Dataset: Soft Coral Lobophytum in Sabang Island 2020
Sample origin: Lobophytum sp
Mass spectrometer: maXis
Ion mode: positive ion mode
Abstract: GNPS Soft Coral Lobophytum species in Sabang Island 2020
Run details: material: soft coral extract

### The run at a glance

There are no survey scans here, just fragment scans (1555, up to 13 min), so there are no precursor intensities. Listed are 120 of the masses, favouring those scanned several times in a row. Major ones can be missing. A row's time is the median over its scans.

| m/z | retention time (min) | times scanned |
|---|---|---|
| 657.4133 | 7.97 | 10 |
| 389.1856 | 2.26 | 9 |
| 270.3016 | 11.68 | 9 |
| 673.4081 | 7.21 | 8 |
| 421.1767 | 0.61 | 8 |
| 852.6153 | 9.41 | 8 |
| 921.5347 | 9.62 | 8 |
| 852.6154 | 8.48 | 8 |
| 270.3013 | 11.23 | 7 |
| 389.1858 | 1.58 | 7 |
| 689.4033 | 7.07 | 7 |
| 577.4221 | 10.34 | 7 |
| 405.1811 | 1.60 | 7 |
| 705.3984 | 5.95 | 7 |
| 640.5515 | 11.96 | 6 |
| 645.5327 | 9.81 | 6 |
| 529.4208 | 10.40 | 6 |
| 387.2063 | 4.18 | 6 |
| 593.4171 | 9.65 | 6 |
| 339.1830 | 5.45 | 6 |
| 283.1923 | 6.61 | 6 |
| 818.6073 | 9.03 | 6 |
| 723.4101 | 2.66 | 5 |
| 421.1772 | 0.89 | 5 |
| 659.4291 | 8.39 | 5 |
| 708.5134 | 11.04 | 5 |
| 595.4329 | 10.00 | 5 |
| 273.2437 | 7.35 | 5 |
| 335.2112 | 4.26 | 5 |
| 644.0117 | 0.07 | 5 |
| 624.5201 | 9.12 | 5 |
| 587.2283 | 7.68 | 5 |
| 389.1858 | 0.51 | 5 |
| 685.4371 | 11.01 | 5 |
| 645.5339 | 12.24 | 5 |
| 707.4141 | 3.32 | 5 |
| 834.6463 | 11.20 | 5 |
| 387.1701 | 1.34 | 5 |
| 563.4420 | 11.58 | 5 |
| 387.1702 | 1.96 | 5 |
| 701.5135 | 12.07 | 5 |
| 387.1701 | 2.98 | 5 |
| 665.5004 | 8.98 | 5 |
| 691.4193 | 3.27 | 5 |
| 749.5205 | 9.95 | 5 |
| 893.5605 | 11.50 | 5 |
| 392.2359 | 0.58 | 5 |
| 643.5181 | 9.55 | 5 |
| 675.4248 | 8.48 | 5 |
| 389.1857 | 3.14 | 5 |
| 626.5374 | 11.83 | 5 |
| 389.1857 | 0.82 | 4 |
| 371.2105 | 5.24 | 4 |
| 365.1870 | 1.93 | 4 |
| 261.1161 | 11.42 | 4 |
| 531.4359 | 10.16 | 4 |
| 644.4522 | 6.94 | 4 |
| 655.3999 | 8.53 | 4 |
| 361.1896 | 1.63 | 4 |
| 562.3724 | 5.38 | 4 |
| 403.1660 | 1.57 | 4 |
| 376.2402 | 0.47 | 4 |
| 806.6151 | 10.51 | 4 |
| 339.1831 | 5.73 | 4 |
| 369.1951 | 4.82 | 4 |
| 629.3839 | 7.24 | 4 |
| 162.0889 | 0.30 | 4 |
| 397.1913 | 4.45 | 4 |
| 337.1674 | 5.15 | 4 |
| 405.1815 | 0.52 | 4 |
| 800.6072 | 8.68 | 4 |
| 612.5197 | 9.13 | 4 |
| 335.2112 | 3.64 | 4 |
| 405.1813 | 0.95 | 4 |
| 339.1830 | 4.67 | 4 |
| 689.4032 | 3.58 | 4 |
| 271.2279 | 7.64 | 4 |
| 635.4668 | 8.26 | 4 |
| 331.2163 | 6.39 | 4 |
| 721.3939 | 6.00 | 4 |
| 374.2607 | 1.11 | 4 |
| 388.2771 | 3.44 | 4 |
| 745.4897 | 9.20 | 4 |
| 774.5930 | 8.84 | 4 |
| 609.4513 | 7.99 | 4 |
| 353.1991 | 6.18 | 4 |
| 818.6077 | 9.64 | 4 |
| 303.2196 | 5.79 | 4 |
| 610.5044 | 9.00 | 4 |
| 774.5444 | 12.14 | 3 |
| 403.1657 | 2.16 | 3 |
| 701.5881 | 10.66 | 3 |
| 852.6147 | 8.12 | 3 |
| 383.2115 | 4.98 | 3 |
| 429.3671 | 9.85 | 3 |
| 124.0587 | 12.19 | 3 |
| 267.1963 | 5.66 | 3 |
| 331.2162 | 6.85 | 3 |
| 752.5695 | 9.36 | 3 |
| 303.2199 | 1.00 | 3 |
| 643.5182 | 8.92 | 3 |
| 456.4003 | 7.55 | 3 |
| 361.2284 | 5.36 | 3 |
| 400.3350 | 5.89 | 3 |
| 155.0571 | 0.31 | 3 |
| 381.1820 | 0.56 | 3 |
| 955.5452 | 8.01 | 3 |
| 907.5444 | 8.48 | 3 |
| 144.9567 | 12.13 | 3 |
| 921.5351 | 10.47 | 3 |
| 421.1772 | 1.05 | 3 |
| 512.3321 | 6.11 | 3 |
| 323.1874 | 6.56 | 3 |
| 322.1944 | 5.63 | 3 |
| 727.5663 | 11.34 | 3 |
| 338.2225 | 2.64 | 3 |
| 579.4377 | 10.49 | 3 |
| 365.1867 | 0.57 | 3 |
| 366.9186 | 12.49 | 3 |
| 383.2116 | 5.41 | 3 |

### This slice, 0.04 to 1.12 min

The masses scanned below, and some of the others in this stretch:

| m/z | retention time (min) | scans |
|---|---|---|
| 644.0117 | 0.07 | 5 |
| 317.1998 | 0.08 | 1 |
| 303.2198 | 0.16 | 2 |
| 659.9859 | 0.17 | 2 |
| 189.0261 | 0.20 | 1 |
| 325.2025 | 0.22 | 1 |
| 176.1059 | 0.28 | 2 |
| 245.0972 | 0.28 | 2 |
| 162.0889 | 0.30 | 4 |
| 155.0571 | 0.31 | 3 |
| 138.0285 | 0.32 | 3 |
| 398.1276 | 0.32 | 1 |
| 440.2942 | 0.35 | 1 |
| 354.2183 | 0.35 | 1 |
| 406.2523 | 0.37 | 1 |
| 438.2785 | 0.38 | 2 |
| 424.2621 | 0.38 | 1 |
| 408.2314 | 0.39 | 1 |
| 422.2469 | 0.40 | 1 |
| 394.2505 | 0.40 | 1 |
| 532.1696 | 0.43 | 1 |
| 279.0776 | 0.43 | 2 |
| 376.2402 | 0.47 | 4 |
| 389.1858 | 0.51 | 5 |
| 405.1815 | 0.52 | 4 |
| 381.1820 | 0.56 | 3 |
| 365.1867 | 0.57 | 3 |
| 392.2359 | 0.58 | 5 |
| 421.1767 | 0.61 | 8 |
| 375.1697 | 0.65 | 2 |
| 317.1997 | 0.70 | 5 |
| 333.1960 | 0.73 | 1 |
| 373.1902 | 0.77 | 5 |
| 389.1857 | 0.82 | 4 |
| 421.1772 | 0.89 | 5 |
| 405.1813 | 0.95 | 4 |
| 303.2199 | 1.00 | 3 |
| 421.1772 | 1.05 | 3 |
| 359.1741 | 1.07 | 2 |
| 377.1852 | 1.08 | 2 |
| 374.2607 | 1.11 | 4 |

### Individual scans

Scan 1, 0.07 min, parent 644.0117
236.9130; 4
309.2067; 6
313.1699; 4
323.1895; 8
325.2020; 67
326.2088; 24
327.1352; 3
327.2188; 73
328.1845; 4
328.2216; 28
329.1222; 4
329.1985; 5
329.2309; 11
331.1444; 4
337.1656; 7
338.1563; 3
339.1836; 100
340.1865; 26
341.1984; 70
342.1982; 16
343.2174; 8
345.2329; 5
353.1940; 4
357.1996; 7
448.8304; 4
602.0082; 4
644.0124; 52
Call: Reads as inorganic or metal-containing ion. A better scan would help confirm this. Confidence 0.78.

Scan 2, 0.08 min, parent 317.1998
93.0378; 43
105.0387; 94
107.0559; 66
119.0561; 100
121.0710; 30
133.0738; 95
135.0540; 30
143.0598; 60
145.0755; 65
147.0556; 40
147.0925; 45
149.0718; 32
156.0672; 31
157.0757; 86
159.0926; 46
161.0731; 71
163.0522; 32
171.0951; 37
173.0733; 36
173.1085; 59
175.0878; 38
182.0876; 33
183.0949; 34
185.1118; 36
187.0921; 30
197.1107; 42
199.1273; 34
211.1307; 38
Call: Low-mass fragments fit 157.0757 C10H9N2+, 145.0755 C9H9N2+.

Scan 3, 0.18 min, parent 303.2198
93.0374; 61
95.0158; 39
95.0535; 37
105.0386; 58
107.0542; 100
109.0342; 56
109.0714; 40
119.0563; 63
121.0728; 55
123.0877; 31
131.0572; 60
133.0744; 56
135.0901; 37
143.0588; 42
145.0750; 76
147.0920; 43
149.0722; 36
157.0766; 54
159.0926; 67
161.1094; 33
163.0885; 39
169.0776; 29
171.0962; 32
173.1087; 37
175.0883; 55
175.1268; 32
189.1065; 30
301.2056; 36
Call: No annotation.

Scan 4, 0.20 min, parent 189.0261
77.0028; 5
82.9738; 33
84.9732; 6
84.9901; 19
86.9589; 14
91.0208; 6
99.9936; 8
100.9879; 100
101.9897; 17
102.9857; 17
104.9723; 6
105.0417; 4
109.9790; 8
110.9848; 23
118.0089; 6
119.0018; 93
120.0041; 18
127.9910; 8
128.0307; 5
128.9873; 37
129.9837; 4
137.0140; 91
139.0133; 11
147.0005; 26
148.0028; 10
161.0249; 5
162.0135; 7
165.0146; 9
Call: Reads as inorganic or metal-containing ion. A better scan would help confirm this. Confidence 0.78.

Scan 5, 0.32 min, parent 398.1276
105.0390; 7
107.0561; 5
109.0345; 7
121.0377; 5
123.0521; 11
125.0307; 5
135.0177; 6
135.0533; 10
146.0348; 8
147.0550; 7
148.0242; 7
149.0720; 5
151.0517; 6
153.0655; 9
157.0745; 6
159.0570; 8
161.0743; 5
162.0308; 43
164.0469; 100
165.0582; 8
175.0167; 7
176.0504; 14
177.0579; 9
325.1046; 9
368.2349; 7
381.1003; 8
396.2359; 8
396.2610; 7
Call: Low-mass fragments fit 153.0655 C7H9N2O2+, 147.0550 C8H7N2O+.

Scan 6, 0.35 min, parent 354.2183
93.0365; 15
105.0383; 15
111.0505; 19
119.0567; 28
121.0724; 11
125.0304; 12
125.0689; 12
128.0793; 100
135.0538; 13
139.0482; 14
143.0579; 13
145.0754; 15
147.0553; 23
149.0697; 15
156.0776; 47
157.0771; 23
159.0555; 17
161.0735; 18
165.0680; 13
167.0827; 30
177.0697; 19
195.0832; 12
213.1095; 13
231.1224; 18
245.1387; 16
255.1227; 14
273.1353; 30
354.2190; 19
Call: Unknown.

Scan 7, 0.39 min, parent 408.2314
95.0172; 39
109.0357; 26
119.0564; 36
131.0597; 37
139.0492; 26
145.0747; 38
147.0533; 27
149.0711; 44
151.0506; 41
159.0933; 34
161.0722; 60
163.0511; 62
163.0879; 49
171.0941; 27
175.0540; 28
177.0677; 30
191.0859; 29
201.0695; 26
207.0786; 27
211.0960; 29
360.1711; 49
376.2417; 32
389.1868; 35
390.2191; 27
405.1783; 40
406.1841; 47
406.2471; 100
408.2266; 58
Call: Mass differences fit H2O to 390.2191.

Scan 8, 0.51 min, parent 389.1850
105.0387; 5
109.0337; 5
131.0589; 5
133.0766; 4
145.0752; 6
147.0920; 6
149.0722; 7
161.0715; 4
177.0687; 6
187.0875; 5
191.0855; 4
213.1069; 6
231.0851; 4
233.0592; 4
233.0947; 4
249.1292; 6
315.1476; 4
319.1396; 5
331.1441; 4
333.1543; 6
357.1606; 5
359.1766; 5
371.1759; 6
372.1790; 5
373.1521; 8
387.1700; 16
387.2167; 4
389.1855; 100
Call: Best ion formula, uncertain: C24H25N2O3+. Possibly formed in the source.

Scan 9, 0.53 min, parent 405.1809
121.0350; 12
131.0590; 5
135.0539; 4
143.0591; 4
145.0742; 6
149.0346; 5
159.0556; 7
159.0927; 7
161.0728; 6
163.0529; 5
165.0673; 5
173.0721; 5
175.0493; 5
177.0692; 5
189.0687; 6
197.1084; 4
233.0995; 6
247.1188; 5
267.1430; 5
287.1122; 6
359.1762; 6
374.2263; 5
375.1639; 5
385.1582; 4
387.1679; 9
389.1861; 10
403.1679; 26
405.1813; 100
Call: Best ion formula, uncertain: C24H25N2O4+. A better scan would help confirm this.

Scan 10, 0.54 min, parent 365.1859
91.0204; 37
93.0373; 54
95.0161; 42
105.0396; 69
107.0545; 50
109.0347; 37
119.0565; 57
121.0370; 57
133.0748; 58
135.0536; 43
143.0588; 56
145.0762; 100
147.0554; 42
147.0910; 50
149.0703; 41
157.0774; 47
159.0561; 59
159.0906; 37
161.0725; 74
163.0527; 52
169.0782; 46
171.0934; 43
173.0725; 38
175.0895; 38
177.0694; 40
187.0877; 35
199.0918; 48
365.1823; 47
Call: Low-mass fragments fit 145.0762 C9H9N2+.

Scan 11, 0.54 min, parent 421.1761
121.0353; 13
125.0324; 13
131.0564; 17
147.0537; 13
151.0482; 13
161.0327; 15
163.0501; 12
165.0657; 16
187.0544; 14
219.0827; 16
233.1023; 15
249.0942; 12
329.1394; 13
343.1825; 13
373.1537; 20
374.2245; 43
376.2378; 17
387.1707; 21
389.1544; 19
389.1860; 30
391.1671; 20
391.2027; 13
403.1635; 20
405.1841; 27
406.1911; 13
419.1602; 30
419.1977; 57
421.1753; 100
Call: Best ion formula, uncertain: C24H25N2O5+. A better scan would help confirm this.

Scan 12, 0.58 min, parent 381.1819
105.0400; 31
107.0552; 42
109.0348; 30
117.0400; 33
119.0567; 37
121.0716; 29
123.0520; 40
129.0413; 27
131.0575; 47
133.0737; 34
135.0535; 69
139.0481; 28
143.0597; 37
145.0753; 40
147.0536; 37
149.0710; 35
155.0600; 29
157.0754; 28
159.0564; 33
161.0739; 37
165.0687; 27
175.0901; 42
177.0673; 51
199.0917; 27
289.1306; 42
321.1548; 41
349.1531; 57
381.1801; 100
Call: The ion is C22H25N2O4+. A better scan would help confirm this.

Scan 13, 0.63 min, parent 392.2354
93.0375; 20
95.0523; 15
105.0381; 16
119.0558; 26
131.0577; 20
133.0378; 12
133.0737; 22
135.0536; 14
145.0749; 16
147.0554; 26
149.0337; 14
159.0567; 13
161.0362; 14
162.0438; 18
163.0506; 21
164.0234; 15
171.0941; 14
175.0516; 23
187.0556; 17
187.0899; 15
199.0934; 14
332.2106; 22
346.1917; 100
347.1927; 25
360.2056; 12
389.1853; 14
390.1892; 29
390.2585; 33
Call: Mass differences fit C2H6O to 346.1917.

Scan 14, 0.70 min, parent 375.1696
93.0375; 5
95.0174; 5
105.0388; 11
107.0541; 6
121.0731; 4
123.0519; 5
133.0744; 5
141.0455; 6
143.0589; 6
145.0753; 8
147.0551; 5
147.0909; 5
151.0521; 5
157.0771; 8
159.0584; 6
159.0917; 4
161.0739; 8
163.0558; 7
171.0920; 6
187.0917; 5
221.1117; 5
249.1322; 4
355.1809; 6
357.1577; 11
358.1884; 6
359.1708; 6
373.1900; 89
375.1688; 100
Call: Mass differences fit H2O to 357.1577. Low-mass fragments fit 171.0920 C11H11N2+.

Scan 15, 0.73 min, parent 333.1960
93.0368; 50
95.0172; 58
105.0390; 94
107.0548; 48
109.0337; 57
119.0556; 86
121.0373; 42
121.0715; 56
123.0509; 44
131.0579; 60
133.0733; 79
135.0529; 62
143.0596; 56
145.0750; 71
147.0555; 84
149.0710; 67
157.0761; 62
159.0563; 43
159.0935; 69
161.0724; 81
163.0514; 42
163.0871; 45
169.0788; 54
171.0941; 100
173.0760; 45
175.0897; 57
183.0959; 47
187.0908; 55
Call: Low-mass fragments fit 157.0761 C10H9N2+.

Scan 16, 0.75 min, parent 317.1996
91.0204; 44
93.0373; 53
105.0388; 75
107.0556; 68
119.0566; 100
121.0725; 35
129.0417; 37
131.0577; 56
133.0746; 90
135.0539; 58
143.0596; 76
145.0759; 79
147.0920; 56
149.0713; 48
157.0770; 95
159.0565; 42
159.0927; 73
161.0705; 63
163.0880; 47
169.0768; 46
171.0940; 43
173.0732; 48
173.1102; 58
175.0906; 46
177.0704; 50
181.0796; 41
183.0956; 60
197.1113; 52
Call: Low-mass fragments fit 145.0759 C9H9N2+.

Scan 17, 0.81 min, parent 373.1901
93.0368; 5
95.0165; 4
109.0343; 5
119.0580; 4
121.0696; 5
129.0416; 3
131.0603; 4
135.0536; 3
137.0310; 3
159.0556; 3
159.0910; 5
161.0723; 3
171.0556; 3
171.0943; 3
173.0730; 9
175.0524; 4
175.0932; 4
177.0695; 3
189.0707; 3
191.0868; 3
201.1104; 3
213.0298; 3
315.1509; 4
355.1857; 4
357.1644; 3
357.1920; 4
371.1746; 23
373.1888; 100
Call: No confident match or formula.

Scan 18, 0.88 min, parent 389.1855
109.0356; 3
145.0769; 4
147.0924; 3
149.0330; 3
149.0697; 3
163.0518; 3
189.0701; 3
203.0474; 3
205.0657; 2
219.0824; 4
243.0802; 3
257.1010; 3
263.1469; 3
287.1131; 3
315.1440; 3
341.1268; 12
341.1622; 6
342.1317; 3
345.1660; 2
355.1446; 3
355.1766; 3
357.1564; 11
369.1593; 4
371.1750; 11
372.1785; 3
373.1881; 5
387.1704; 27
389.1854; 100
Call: Best ion formula, uncertain: C24H25N2O3+.

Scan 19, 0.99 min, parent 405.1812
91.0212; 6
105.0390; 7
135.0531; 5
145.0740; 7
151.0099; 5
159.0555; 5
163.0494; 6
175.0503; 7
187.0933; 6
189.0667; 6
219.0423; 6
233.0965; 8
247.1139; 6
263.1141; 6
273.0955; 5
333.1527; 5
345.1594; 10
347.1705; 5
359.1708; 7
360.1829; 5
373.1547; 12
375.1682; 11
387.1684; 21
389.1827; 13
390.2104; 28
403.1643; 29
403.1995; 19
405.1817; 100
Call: Mass differences fit CH4O to 373.1547, C2H4O2 to 345.1594.

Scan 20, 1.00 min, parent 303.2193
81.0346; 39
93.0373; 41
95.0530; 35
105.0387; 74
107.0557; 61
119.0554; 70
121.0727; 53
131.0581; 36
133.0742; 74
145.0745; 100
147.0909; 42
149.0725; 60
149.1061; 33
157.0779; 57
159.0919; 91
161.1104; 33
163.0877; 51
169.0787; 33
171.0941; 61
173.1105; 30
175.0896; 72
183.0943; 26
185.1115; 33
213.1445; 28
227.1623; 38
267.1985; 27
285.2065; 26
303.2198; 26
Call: Mass differences fit 2 H2O to 267.1985.

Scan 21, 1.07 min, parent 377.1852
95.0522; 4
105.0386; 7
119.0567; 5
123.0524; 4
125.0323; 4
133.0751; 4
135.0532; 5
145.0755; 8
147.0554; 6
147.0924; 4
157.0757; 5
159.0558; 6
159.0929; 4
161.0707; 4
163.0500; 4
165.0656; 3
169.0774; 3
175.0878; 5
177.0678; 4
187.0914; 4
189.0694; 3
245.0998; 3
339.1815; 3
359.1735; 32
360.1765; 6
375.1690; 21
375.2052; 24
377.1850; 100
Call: Mass differences fit H2O to 359.1735. Low-mass fragments fit 157.0757 C10H9N2+, 145.0755 C9H9N2+.

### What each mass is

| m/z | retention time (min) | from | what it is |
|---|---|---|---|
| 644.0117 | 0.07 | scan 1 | probably an inorganic or metal-containing ion |
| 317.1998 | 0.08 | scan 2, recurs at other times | not assigned (perhaps background, or a peak's tail) |
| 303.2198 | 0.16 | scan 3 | not assigned |
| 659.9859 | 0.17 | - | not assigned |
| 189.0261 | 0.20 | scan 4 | probably an inorganic or metal-containing ion |
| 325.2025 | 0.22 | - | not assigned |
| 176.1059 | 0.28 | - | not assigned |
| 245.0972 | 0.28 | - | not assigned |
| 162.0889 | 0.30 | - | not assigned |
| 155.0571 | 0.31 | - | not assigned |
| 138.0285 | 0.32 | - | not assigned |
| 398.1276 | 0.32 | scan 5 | not assigned |
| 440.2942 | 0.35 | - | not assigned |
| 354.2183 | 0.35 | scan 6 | not assigned |
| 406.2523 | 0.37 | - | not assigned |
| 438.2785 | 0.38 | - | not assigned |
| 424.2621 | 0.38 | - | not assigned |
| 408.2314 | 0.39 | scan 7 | not assigned |
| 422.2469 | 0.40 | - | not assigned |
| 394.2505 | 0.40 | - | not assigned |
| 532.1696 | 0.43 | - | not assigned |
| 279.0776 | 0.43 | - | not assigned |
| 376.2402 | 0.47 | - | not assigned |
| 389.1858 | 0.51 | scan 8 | tentatively C24H25N2O3+ |
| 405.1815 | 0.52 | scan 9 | tentatively C24H25N2O4+ |
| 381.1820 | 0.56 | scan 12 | probably C22H25N2O4+ |
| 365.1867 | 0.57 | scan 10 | not assigned |
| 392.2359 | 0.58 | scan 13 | not assigned |
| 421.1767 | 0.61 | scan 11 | tentatively C24H25N2O5+ |
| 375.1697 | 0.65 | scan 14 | not assigned |
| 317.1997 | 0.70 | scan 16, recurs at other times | not assigned (perhaps background, or a peak's tail) |
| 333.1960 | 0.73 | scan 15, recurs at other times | not assigned (perhaps background, or a peak's tail) |
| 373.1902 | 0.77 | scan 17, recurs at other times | not assigned (perhaps background, or a peak's tail) |
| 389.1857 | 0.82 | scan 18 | tentatively C24H25N2O3+ |
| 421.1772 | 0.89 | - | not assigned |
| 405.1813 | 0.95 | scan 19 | not assigned |
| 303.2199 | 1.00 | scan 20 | not assigned |
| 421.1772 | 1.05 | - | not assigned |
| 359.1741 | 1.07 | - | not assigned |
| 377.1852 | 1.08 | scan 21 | not assigned |
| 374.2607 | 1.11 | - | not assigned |